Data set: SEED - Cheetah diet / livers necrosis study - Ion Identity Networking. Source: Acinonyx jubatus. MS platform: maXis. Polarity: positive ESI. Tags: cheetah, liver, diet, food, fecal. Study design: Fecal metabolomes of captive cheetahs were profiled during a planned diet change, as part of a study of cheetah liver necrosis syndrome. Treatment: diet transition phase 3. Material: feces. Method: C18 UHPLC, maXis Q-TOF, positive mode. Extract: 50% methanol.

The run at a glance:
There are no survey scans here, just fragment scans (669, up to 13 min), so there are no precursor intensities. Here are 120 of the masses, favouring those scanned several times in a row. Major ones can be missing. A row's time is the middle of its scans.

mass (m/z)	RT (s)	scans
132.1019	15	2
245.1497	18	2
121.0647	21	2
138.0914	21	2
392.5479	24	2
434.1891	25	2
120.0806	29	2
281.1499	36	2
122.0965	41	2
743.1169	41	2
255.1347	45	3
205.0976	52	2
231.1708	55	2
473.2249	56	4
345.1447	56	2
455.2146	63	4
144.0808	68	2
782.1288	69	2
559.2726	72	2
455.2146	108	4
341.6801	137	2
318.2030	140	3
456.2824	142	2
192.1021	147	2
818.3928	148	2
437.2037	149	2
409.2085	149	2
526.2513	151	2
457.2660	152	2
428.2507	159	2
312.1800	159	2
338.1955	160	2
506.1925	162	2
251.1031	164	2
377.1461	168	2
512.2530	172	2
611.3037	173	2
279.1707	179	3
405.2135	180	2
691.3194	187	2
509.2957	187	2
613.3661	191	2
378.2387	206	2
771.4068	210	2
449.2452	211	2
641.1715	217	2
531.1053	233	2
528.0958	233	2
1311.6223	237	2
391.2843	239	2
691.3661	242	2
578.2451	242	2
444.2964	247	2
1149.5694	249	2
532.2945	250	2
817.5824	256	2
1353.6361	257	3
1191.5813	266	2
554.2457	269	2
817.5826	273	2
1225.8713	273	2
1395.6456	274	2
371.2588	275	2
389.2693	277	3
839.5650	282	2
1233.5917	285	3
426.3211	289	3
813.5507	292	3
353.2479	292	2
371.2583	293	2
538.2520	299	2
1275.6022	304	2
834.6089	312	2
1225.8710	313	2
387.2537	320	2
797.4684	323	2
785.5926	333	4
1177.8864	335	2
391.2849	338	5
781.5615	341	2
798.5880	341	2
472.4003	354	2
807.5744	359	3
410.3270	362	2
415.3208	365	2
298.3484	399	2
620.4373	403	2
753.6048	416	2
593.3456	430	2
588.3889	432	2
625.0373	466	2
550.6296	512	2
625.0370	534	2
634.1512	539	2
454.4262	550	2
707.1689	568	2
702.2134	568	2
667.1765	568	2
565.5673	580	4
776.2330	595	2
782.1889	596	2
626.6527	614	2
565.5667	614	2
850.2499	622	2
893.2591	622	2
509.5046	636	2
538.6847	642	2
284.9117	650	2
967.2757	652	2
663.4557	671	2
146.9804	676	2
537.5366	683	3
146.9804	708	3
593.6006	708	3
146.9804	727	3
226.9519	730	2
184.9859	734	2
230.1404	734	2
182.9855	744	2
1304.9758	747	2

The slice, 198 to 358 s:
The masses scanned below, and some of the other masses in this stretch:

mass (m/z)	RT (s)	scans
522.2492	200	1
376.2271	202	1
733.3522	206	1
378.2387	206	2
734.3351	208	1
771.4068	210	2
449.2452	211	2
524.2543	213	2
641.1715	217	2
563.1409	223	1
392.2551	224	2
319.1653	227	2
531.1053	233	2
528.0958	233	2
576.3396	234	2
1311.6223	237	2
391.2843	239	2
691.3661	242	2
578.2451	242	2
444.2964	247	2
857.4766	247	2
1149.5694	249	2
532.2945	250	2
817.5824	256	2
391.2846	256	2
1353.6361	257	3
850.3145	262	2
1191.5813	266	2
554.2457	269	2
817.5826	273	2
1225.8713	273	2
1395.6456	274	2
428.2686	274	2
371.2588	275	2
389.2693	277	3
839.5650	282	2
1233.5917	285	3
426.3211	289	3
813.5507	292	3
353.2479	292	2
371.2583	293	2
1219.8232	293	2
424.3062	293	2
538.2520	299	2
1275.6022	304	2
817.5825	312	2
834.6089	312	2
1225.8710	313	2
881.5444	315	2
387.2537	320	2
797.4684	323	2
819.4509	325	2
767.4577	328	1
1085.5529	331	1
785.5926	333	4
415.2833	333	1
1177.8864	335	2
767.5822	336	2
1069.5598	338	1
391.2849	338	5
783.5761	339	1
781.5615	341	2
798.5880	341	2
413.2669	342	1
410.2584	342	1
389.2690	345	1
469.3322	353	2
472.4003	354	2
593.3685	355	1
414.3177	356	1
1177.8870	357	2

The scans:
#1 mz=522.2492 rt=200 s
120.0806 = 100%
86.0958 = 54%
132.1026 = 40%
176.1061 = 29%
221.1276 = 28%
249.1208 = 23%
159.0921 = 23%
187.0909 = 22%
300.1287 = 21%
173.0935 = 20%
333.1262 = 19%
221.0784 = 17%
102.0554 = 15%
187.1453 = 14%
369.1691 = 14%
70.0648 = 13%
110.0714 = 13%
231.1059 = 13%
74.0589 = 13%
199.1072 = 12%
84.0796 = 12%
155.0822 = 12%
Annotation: Small ions: 159.0921 C10H11N2+, 155.0822 C7H11N2O2+, 120.0806 C8H10N+, 110.0714 C5H8N3+, 102.0554 C4H8NO2+, 70.0648 C4H8N+. Commonly read as 159.0921 (tryptophan immonium), 120.0806 (phenylalanine immonium), though other structures fit. No confident formula. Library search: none.

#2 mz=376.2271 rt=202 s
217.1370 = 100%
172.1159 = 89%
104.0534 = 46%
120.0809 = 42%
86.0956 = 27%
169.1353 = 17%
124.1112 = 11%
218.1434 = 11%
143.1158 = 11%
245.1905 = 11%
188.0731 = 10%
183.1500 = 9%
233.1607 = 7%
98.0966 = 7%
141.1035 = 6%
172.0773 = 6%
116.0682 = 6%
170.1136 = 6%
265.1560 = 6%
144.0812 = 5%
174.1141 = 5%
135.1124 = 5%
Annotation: Ion formula probably C17H34N3O4S+.
Peak formulas, by exact mass:
  m/z 217.1370 C10H21N2OS+
  m/z 188.0731 C8H14NO2S+
  m/z 183.1500 C10H19N2O+
  m/z 172.1159 C9H18NS+
  m/z 144.0812 C10H10N+
  m/z 135.1124 C5H15N2O2+
  m/z 124.1112 C8H14N+
  m/z 120.0809 C8H10N+
  m/z 104.0534 C4H10NS+
  m/z 98.0966 C6H12N+
  m/z 86.0956 C5H12N+
Structure candidates for C17H33N3O4S [M+H]+, most likely first:
  8% Met-Leu-Leu, CSCCC(N)C(=O)NC(CC(C)C)C(=O)NC(CC(C)C)C(=O)O
  6% Met-Ile-Leu, CCC(C)C(NC(=O)C(N)CCSC)C(=O)NC(CC(C)C)C(=O)O
  86% not listed

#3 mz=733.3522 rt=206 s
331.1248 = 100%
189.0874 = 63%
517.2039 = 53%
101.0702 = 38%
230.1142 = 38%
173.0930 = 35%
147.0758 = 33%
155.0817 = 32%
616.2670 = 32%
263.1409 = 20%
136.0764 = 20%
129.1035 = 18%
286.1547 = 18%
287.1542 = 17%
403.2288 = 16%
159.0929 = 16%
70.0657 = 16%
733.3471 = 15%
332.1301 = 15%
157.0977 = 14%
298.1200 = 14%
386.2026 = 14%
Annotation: Small ions: 157.0977 C7H13N2O2+, 155.0817 C7H11N2O2+, 70.0657 C4H8N+. Commonly read as 70.0657 (proline immonium), though other structures fit. No confident formula. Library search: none.

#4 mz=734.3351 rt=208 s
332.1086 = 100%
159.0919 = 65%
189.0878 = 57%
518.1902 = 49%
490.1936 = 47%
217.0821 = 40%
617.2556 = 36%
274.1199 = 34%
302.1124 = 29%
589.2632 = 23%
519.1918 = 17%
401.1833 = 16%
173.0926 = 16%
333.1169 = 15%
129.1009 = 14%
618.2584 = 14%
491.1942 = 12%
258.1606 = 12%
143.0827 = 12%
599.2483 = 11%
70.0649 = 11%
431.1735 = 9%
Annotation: Ion C33H48N7O12+, likely [M+H]+ of C33H47N7O12; structure open. Class: Polypeptides.
Peak formulas, by exact mass:
  m/z 617.2556 C28H37N6O10+
  m/z 431.1735 C12H27N6O11+
  m/z 333.1169 C12H19N3O8+•
  m/z 332.1086 C12H18N3O8+
  m/z 302.1124 C13H14N6O3+•
  m/z 274.1199 C16H18O4+•
  m/z 258.1606 C15H20N3O+
  m/z 217.0821 C8H13N2O5+
  m/z 173.0926 C7H13N2O3+
  m/z 159.0919 C10H11N2+
  m/z 70.0649 C4H8N+

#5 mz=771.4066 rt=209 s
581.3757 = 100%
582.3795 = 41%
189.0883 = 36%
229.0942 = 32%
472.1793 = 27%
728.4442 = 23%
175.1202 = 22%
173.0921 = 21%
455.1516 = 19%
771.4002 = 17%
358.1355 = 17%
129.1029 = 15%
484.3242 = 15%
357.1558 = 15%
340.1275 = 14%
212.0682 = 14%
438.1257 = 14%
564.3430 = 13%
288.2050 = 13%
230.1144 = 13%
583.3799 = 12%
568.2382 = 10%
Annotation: Small ions: 173.0921 C7H13N2O3+, 129.1029 C6H13N2O+. No confident formula. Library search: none.

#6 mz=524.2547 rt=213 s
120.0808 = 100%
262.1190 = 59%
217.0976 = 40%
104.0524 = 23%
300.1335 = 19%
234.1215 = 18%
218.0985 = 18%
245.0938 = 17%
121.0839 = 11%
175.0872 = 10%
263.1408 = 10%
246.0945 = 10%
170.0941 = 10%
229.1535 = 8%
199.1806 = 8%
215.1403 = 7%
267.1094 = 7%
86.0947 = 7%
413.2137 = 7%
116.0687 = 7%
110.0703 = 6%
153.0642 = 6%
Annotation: Ion C24H38N5O6S+, likely [M+H]+ of C24H37N5O6S; structure open. Class: Polypeptides.
Peak formulas, by exact mass:
  m/z 267.1094 C11H15N4O4+
  m/z 262.1190 C13H16N3O3+
  m/z 246.0945 C14H16NOS+
  m/z 245.0938 C8H15N5O2S+•
  m/z 217.0976 C12H13N2O2+
  m/z 199.1806 C11H23N2O+
  m/z 175.0872 C10H11N2O+
  m/z 120.0808 C8H10N+
  m/z 104.0524 C4H10NS+
Structure candidates for C24H37N5O6S [M+H]+, most likely first:
  9% CCC(C)C(NC(=O)C(CCSC)NC(=O)C(CC(N)=O)NC(=O)C(N)Cc1ccccc1)C(=O)O (in silico)
  5% CSCCC(NC(=O)C(CC(N)=O)NC(=O)C(N)Cc1ccccc1)C(=O)NC(CC(C)C)C(=O)O (in silico)
  86% not listed

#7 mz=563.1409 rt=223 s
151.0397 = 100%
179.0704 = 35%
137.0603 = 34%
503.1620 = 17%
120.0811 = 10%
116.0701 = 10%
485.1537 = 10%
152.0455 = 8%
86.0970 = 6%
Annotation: Small ions: 137.0603 C8H9O2+, 120.0811 C8H10N+, 116.0701 C5H10NO2+, 86.0970 C5H12N+. No confident formula. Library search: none.

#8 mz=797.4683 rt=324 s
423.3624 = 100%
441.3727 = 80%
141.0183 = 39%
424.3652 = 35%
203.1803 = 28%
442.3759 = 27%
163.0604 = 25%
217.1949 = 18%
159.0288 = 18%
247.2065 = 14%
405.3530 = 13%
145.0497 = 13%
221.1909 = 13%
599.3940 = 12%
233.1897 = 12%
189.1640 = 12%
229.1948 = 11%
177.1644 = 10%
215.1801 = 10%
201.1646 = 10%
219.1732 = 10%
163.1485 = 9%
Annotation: Tentatively Soyasaponin III, CC1(C)CC(O)C2(C)CCC3(C)C(=CCC4C5(C)CCC(OC6OC(C(=O)O)C(O)C(O)C6OC6OC(CO)C(O)C(O)C6O)C(C)(CO)C5CCC43C)C2C1 or a related isomer (C42H68O14, [M+H]+). Class: Prenol lipids.
Peak formulas, by exact mass:
  m/z 599.3940 C36H55O7+
  m/z 441.3727 C30H49O2+
  m/z 423.3624 C30H47O+
  m/z 405.3530 C30H45+
  m/z 247.2065 C17H27O+
  m/z 233.1897 C16H25O+
  m/z 229.1948 C17H25+
  m/z 221.1909 C15H25O+
  m/z 217.1949 C16H25+
  m/z 215.1801 C16H23+
  m/z 203.1803 C15H23+
  m/z 201.1646 C15H21+
  m/z 189.1640 C14H21+
  m/z 177.1644 C13H21+
  m/z 163.1485 C12H19+
  m/z 163.0604 C6H11O5+
  m/z 159.0288 C6H7O5+
  m/z 145.0497 C6H9O4+
  m/z 141.0183 C6H5O4+

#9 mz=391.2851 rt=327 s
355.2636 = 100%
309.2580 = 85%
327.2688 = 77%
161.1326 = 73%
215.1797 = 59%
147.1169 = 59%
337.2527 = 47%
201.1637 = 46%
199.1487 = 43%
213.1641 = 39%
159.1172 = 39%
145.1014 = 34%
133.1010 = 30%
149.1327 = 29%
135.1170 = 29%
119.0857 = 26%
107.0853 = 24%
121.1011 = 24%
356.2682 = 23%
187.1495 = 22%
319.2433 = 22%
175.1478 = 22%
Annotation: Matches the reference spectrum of 12-Ketolithocholic acid. Formula C24H38O4, ion [M+H]+, structure CC(CCC(=O)O)C1CCC2C3CCC4CC(O)CCC4(C)C3CC(=O)C12C. Class: Lipids and lipid-like molecules / Steroids and steroid derivatives.
Peak formulas, by exact mass:
  m/z 355.2636 C24H35O2+ (loss of 2 H2O)
  m/z 337.2527 C24H33O+ (loss of 3 H2O)
  m/z 327.2688 C23H35O+ (loss of CH2O2 + H2O)
  m/z 319.2433 C24H31+
  m/z 309.2580 C23H33+
  m/z 215.1797 C16H23+
  m/z 213.1641 C16H21+
  m/z 201.1637 C15H21+
  m/z 199.1487 C15H19+
  m/z 175.1478 C13H19+
  m/z 161.1326 C12H17+
  m/z 159.1172 C12H15+
  m/z 149.1327 C11H17+
  m/z 147.1169 C11H15+
  m/z 145.1014 C11H13+
  m/z 135.1170 C10H15+
  m/z 133.1010 C10H13+
  m/z 121.1011 C9H13+
  m/z 119.0857 C9H11+
  m/z 107.0853 C8H11+

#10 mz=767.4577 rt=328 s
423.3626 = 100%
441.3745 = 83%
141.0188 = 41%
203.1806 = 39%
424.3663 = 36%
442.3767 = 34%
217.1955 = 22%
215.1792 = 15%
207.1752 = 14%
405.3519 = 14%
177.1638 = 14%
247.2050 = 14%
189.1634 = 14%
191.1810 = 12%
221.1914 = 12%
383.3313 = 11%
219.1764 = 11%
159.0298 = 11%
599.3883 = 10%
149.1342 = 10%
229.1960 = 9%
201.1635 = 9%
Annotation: [M+H]+ of C41H66O13; probably Soyasaponin IV, CC1(C)CC(O)C2(C)CCC3(C)C(=CCC4C5(C)CCC(OC6OC(C(=O)O)C(O)C(O)C6OC6OCC(O)C(O)C6O)C(C)(CO)C5CCC43C)C2C1 or a near isomer.
Peak formulas, by exact mass:
  m/z 441.3745 C30H49O2+
  m/z 423.3626 C30H47O+
  m/z 405.3519 C30H45+
  m/z 383.3313 C27H43O+
  m/z 247.2050 C17H27O+
  m/z 229.1960 C17H25+
  m/z 217.1955 C16H25+
  m/z 215.1792 C16H23+
  m/z 207.1752 C14H23O+
  m/z 201.1635 C15H21+
  m/z 189.1634 C14H21+
  m/z 177.1638 C13H21+
  m/z 159.0298 C6H7O5+
  m/z 141.0188 C6H5O4+
Structure candidates for C41H66O13 [M+H]+, most likely first:
  31% Soyasaponin IV, CC1(C)CC(O)C2(C)CCC3(C)C(=CCC4C5(C)CCC(OC6OC(C(=O)O)C(O)C(O)C6OC6OCC(O)C(O)C6O)C(C)(CO)C5CCC43C)C2C1
  5% CC1(C)CC(O)C2(C)CCC3(C)C(=CCC4C5(C)CCC(OC6OC(C(=O)O)C(O)C(O)C6OC6OC(CO)C(O)C6O)C(C)(CO)C5CCC43C)C2C1
  64% not listed

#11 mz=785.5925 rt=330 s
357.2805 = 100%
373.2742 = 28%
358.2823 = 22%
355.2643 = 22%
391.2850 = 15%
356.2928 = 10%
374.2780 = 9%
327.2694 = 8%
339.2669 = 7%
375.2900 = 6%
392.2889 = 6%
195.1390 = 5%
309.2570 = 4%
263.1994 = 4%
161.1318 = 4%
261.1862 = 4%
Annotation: Composition C48H81O8+; not identified further.

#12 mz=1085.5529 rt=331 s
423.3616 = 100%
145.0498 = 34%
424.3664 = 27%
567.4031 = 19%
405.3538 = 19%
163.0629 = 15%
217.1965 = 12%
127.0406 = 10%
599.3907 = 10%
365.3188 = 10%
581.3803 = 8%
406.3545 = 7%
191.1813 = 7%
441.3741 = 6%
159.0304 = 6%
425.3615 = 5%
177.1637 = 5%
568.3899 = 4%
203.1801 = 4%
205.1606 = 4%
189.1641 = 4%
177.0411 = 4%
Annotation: Ion C54H85O22+, likely [M+H]+ of C54H84O22; structure open. This ion alone may not settle the call.
Peak formulas, by exact mass:
  m/z 441.3741 C30H49O2+
  m/z 425.3615 C26H49O4+
  m/z 423.3616 C30H47O+
  m/z 203.1801 C15H23+
  m/z 189.1641 C14H21+
  m/z 177.1637 C13H21+
  m/z 145.0498 C6H9O4+

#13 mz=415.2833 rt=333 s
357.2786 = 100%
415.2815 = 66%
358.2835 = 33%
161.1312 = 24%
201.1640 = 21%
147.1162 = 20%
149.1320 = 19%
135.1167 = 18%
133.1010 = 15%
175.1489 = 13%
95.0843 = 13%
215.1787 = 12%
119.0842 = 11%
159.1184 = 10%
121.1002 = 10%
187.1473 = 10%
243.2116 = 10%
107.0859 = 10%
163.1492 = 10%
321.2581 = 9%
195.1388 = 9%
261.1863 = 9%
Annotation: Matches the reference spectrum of ChenoDeoxyCholic acid. Formula C24H40O4, ion [M+Na]+, structure CC(CCC(=O)O)C1CCC2C3C(O)CC4CC(O)CCC4(C)C3CCC12C. Ambiguous: Deoxycholic acid (CC(CCC(=O)O)C1CCC2C3CCC4CC(O)CCC4(C)C3CC(O)C12C) fits too.
Peak formulas, by exact mass:
  m/z 415.2815 C24H40NaO4+ precursor
  m/z 357.2786 C24H37O2+
  m/z 321.2581 C24H33+
  m/z 243.2116 C18H27+
  m/z 215.1787 C16H23+
  m/z 201.1640 C15H21+
  m/z 195.1388 C12H19O2+
  m/z 187.1473 C14H19+
  m/z 175.1489 C13H19+
  m/z 149.1320 C11H17+
  m/z 147.1162 C11H15+
  m/z 135.1167 C10H15+
  m/z 133.1010 C10H13+
  m/z 107.0859 C8H11+

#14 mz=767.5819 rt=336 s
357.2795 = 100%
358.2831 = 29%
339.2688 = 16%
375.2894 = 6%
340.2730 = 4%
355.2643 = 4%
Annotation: Ion C48H79O7+, likely [M+H]+ of C48H78O7; structure open. Class: Steroids and steroid derivatives.
Peak formulas, by exact mass:
  m/z 375.2894 C24H39O3+
  m/z 357.2795 C24H37O2+
  m/z 355.2643 C24H35O2+
  m/z 339.2688 C24H35O+
Structure candidates for C48H78O7 [M+H]+, most likely first:
  12% CC(CCC(=O)OC1CCC2(C)C(C1)CC(O)C1C2CCC2(C)C(C(C)CCC(=O)O)CCC12)C1CCC2C3C(O)CC4CC(O)CCC4(C)C3CCC12C
  8% CC(CCC(=O)OC1CCC2(C)C(CCC3C2CC(O)C2(C)C(C(C)CCC(=O)O)CCC32)C1)C1CCC2C3CCC4CC(O)CCC4(C)C3CC(O)C12C
  3% CC(CCC(=O)O)C1CCC2C3C(O)CC4CC(OC(=O)CCC(C)C5CCC6C7CCC8CC(O)CCC8(C)C7CC(O)C56C)CCC4(C)C3CCC12C
  3% CC(CCC(=O)OC1CCC2(C)C(C1)CC(O)C1C2CCC2(C)C(C(C)CCC(=O)O)CCC12)C1CCC2C3CC(O)C4CC(O)CCC4(C)C3CCC12C
  3% CC(CCC(=O)OC1CC2CC(O)CCC2(C)C2CCC3(C)C(C(C)CCC(=O)O)CCC3C12)C1CCC2C3C(O)CC4CC(O)CCC4(C)C3CCC12C
  71% not listed

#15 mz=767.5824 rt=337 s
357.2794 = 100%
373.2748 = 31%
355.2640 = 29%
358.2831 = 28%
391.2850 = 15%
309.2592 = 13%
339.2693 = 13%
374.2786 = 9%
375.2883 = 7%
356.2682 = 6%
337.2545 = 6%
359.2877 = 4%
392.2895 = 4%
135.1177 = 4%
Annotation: Tentatively CC(CCC(=O)OC1CCC2(C)C(C1)CC(O)C1C2CCC2(C)C(C(C)CCC(=O)O)CCC12)C1CCC2C3C(O)CC4CC(O)CCC4(C)C3CCC12C or a related isomer (C48H78O7, [M+H]+). Class: Steroids and steroid derivatives.
Peak formulas, by exact mass:
  m/z 391.2850 C24H39O4+
  m/z 375.2883 C24H39O3+
  m/z 373.2748 C24H37O3+
  m/z 357.2794 C24H37O2+
  m/z 355.2640 C24H35O2+
  m/z 339.2693 C24H35O+
  m/z 135.1177 C10H15+
Structure candidates for C48H78O7 [M+H]+, most likely first:
  10% CC(CCC(=O)OC1CCC2(C)C(CCC3C2CC(O)C2(C)C(C(C)CCC(=O)O)CCC32)C1)C1CCC2C3CCC4CC(O)CCC4(C)C3CC(O)C12C
  10% CC(CCC(=O)OC1CCC2(C)C(C1)CC(O)C1C2CCC2(C)C(C(C)CCC(=O)O)CCC12)C1CCC2C3C(O)CC4CC(O)CCC4(C)C3CCC12C
  4% CC(CCC(=O)O)C1CCC2C3C(O)CC4CC(OC(=O)CCC(C)C5CCC6C7CCC8CC(O)CCC8(C)C7CC(O)C56C)CCC4(C)C3CCC12C
  3% CC(CCC(=O)OC1CCC2(C)C(CCC3C2CC(O)C2(C)C(C(C)CCC(=O)O)CCC32)C1)C1CCC2C3C(O)CC4CC(O)CCC4(C)C3CCC12C
  73% not listed

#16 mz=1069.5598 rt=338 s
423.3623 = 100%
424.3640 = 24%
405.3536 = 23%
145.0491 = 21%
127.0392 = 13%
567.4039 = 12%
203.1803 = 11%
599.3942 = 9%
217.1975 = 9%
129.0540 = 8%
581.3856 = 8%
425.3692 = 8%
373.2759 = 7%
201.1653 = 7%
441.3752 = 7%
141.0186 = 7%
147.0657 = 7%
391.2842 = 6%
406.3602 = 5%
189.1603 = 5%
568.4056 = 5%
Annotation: [M+H]+ of C54H84O21; probably Soyasaponin bg, CC1=C(O)C(=O)CC(OC2CC(C)(C)CC3C4=CCC5C6(C)CCC(OC7OC(C(=O)O)C(O)C(O)C7OC7OC(CO)C(O)C(O)C7OC7OC(C)C(O)C(O)C7O)C(C)(CO)C6CCC5(C)C4(C)CCC23C)O1 or a near isomer.
Peak formulas, by exact mass:
  m/z 599.3942 C36H55O7+
  m/z 423.3623 C30H47O+
  m/z 391.2842 C24H39O4+
  m/z 203.1803 C15H23+
  m/z 147.0657 C6H11O4+
  m/z 145.0491 C6H9O4+
  m/z 141.0186 C6H5O4+
  m/z 129.0540 C6H9O3+
  m/z 127.0392 C6H7O3+

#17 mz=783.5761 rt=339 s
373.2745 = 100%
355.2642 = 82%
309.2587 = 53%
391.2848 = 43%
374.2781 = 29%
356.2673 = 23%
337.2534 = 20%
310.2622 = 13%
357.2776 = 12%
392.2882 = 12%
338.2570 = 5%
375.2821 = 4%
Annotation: Ion formula probably C48H79O8+. This scan alone may not settle the call.
Peak formulas, by exact mass:
  m/z 391.2848 C24H39O4+
  m/z 373.2745 C24H37O3+
  m/z 355.2642 C24H35O2+
  m/z 337.2534 C24H33O+
  m/z 309.2587 C23H33+

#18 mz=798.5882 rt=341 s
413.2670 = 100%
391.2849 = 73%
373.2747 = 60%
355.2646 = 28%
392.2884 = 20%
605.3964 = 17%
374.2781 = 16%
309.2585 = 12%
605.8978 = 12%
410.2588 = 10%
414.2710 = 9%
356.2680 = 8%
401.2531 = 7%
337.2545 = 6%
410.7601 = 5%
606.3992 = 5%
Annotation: This mass peaks at the same time as that of scan 9, and together they fit one molecule, C24H38O4, as [M+H]+ there and [2M+NH4]+ here. That would make the ion C48H80NO8+.
Peak formulas, by exact mass:
  m/z 401.2531 C21H37O7+
  m/z 391.2849 C24H39O4+
  m/z 373.2747 C24H37O3+
  m/z 355.2646 C24H35O2+
  m/z 309.2585 C23H33+

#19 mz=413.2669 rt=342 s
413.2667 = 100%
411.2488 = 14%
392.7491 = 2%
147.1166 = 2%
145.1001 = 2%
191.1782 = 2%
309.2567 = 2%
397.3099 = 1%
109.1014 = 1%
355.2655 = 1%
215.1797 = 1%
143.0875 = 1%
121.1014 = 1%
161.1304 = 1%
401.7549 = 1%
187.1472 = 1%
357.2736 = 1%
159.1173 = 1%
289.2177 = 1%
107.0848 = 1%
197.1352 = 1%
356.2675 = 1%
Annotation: This mass peaks at the same time as that of scan 9, and the two masses fit one molecule, C24H38O4, as [M+H]+ there and [M+Na]+ here. So this ion is probably C24H38NaO4+.

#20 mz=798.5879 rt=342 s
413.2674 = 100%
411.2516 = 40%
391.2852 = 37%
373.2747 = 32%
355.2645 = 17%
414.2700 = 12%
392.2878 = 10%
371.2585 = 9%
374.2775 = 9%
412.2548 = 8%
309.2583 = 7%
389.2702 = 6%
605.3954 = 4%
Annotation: This mass peaks at the same time as that of scan 9, and the two masses fit one molecule, C24H38O4, as [M+H]+ there and [2M+NH4]+ here. So this ion is probably C48H80NO8+.
Peak formulas, by exact mass:
  m/z 413.2674 C26H37O4+
  m/z 391.2852 C24H39O4+
  m/z 389.2702 C24H37O4+
  m/z 373.2747 C24H37O3+
  m/z 371.2585 C24H35O3+
  m/z 355.2645 C24H35O2+
  m/z 309.2583 C23H33+

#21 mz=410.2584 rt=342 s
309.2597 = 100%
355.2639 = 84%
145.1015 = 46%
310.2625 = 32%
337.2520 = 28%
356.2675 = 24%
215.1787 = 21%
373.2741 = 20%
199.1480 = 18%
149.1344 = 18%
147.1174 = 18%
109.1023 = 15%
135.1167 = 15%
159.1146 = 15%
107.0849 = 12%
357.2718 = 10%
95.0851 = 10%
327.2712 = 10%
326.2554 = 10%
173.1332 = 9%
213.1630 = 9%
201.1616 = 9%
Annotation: Small ions: 173.1332 C13H17+, 147.1174 C11H15+, 145.1015 C11H13+, 135.1167 C10H15+, 95.0851 C7H11+. No confident formula. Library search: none.

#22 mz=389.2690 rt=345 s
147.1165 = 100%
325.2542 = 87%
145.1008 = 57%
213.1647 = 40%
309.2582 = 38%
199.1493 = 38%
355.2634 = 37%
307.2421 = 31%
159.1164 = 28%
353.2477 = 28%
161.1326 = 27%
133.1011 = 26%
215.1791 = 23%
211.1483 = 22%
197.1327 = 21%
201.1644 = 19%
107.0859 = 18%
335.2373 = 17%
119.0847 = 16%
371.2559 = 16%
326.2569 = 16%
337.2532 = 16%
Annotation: [M+H]+ of C24H36O4; best candidate, uncertain: 3,12-Diketocholanic acid, CC(CCC(=O)O)C1CCC2C3CCC4CC(=O)CCC4(C)C3CC(=O)C12C.
Peak formulas, by exact mass:
  m/z 353.2477 C24H33O2+ (loss of 2 H2O)
  m/z 335.2373 C24H31O+ (loss of 3 H2O)
  m/z 309.2582 C23H33+ (loss of CH4O4)
  m/z 307.2421 C23H31+
  m/z 215.1791 C16H23+
  m/z 213.1647 C16H21+
  m/z 211.1483 C16H19+
  m/z 201.1644 C15H21+
  m/z 197.1327 C15H17+
  m/z 161.1326 C12H17+
  m/z 159.1164 C12H15+
  m/z 147.1165 C11H15+
  m/z 145.1008 C11H13+
  m/z 133.1011 C10H13+
  m/z 119.0847 C9H11+
  m/z 107.0859 C8H11+
Structure candidates for C24H36O4 [M+H]+, most likely first:
  67% 3,12-Diketocholanic acid, CC(CCC(=O)O)C1CCC2C3CCC4CC(=O)CCC4(C)C3CC(=O)C12C
  3% 7,12-Dioxo-5beta-cholan-24-oic acid, CC(CCC(=O)O)C1CCC2C3C(=O)CC4CCCCC4(C)C3CC(=O)C12C
  30% not listed

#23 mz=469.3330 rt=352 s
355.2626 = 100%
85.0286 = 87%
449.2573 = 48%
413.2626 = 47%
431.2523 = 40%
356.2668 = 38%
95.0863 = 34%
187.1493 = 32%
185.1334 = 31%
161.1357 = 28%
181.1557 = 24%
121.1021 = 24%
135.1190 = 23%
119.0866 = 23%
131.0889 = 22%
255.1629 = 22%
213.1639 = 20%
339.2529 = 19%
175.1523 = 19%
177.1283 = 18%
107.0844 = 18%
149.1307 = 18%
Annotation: Ion formula probably C30H45O4+. This scan alone may not settle the call.

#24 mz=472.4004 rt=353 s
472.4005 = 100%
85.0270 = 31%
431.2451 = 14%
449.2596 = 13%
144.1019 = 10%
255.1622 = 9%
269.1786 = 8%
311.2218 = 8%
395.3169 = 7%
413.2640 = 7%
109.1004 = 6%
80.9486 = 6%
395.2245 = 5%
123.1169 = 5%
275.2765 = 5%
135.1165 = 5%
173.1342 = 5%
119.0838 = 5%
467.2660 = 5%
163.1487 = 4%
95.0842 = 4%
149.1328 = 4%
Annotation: Ion formula probably C27H54NO5+.

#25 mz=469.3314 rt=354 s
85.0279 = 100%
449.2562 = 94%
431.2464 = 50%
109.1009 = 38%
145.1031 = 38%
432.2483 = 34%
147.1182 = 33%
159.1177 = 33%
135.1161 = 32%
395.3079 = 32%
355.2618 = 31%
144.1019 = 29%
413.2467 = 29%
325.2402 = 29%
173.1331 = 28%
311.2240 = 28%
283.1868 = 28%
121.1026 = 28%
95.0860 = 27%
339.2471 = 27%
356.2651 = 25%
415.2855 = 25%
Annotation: Composition C30H45O4+; not identified further.

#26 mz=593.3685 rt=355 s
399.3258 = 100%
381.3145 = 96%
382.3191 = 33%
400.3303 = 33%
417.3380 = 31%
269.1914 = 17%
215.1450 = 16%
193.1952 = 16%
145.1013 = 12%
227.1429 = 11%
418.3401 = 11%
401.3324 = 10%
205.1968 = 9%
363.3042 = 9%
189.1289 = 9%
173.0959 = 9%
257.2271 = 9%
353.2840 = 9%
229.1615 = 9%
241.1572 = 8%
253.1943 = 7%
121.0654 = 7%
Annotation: Ion C33H53O9+, likely [M+H]+ of C33H52O9; structure open.
Peak formulas, by exact mass:
  m/z 417.3380 C27H45O3+
  m/z 399.3258 C27H43O2+
  m/z 381.3145 C27H41O+
  m/z 363.3042 C27H39+
  m/z 353.2840 C25H37O+
  m/z 257.2271 C19H29+
  m/z 253.1943 C19H25+
  m/z 227.1429 C16H19O+
  m/z 193.1952 C14H25+
  m/z 173.0959 C12H13O+
  m/z 145.1013 C11H13+
  m/z 121.0654 C8H9O+

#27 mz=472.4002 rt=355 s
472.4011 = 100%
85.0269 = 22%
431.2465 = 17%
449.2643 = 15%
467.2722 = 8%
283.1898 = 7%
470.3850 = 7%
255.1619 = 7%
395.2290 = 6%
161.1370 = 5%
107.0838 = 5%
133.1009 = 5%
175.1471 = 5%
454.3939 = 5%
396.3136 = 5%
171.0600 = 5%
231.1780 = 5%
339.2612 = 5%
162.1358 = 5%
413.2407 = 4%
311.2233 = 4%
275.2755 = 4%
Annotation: Ion formula probably C27H54NO5+. This scan alone may not settle the call.

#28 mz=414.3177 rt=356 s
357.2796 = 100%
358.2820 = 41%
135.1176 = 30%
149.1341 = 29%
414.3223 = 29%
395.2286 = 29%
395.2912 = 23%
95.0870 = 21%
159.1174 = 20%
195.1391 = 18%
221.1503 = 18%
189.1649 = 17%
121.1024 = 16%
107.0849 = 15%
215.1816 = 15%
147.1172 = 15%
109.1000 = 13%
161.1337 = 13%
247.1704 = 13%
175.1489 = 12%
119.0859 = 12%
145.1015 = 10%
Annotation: Small ions: 159.1174 C12H15+, 147.1172 C11H15+, 145.1015 C11H13+, 119.0859 C9H11+. No confident formula. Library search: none.

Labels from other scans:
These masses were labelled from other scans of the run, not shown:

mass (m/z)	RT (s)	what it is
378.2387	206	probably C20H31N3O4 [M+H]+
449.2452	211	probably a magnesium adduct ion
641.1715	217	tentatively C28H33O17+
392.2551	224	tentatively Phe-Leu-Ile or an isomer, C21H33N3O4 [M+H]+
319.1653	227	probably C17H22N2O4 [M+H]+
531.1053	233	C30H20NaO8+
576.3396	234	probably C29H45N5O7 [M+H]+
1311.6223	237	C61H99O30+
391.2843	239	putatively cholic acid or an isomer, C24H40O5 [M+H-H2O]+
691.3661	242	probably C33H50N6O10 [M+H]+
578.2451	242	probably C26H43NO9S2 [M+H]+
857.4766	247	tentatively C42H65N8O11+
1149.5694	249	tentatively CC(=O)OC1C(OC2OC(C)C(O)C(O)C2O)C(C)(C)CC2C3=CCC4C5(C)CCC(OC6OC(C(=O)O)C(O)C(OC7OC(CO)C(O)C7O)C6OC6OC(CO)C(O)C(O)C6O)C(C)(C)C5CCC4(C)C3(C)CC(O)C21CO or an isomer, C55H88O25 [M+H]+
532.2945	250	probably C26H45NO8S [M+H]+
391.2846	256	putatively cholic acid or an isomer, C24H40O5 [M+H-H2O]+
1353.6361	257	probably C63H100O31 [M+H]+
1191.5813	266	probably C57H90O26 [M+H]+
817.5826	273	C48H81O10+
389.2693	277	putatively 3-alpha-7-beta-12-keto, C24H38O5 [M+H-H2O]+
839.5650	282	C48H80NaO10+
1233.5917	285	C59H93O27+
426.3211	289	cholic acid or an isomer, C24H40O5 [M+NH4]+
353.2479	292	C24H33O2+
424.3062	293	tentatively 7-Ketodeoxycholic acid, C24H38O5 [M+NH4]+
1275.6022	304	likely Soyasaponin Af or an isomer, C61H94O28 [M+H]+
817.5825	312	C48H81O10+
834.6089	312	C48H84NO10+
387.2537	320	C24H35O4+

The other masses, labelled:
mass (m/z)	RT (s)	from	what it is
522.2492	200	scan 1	no label
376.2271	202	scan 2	tentatively C17H34N3O4S+
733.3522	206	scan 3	no label
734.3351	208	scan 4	probably C33H47N7O12 [M+H]+
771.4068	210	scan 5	no label
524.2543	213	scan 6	probably C24H37N5O6S [M+H]+
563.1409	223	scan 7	no label
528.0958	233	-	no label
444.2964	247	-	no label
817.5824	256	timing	probably [2M+H]+ of the molecule that gives 391.2846 (putatively cholic acid or an isomer)
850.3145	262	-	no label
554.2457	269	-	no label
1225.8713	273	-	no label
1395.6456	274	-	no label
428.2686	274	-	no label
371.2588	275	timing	probably [M+H-2H2O]+ of the molecule that gives 389.2693 (putatively 3-alpha-7-beta-12-keto)
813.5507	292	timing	probably [2M+H]+ of the molecule that gives 424.3062 (tentatively 7-Ketodeoxycholic acid)
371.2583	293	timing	probably [M+H-2H2O]+ of the molecule that gives 424.3062 (tentatively 7-Ketodeoxycholic acid)
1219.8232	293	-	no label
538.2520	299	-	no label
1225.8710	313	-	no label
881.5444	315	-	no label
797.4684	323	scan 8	tentatively Soyasaponin III or an isomer, C42H68O14 [M+H]+
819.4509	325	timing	probably [M+Na]+ of the molecule that gives 797.4684 (tentatively Soyasaponin III or an isomer)
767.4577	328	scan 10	likely Soyasaponin IV or an isomer, C41H66O13 [M+H]+
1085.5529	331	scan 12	probably C54H84O22 [M+H]+
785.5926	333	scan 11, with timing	probably [2M+H]+ of the molecule that gives 415.2833 (putatively ChenoDeoxyCholic acid or an isomer)
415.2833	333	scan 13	putatively ChenoDeoxyCholic acid or an isomer, C24H40O4 [M+Na]+
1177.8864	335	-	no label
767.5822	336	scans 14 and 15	tentatively CC(CCC(=O)OC1CCC2(C)C(C1)CC(O)C1C2CCC2(C)C(C(C)CCC(=O)O)CCC12)C1CCC2C3C(O)CC4CC(O)CCC4(C)C3CCC12C or an isomer, C48H78O7 [M+H]+
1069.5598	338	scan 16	likely Soyasaponin bg or an isomer, C54H84O21 [M+H]+
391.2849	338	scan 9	putatively 12-Ketolithocholic acid, C24H38O4 [M+H]+
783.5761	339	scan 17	tentatively C48H79O8+
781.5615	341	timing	probably [2M+H]+ of the molecule that gives 391.2849 (putatively 12-Ketolithocholic acid)
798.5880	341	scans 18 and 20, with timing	probably [2M+NH4]+ of the molecule that gives 391.2849 (putatively 12-Ketolithocholic acid)
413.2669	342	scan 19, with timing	probably [M+Na]+ of the molecule that gives 391.2849 (putatively 12-Ketolithocholic acid)
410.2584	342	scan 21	no label
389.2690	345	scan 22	tentatively 3,12-Diketocholanic acid, C24H36O4 [M+H]+
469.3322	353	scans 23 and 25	tentatively C30H45O4+
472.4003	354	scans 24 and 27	tentatively C27H54NO5+
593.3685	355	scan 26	probably C33H52O9 [M+H]+
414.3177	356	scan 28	no label
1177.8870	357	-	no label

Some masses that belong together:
- At 256 s, 2 masses probably come from one molecule, putatively cholic acid or an isomer (C24H40O5): 391.2846 [M+H-H2O]+ and 817.5824 [2M+H]+.
- At 277 s, 2 masses probably come from one molecule, putatively 3-alpha-7-beta-12-keto (C24H38O5): 389.2693 [M+H-H2O]+ and 371.2588 [M+H-2H2O]+.
- At 293 s, 3 masses probably come from one molecule, tentatively 7-Ketodeoxycholic acid (C24H38O5): 424.3062 [M+NH4]+, 371.2583 [M+H-2H2O]+ and 813.5507 [2M+H]+.
- At 323 s, 2 masses probably come from one molecule, tentatively Soyasaponin III or an isomer (C42H68O14): 797.4684 [M+H]+ and 819.4509 [M+Na]+.
- At 333 s, 2 masses probably come from one molecule, putatively ChenoDeoxyCholic acid or an isomer (C24H40O4): 415.2833 [M+Na]+ and 785.5926 [2M+H]+.
- At 338 s, 4 masses probably come from one molecule, putatively 12-Ketolithocholic acid (C24H38O4): 391.2849 [M+H]+, 413.2669 [M+Na]+, 781.5615 [2M+H]+ and 798.5880 [2M+NH4]+.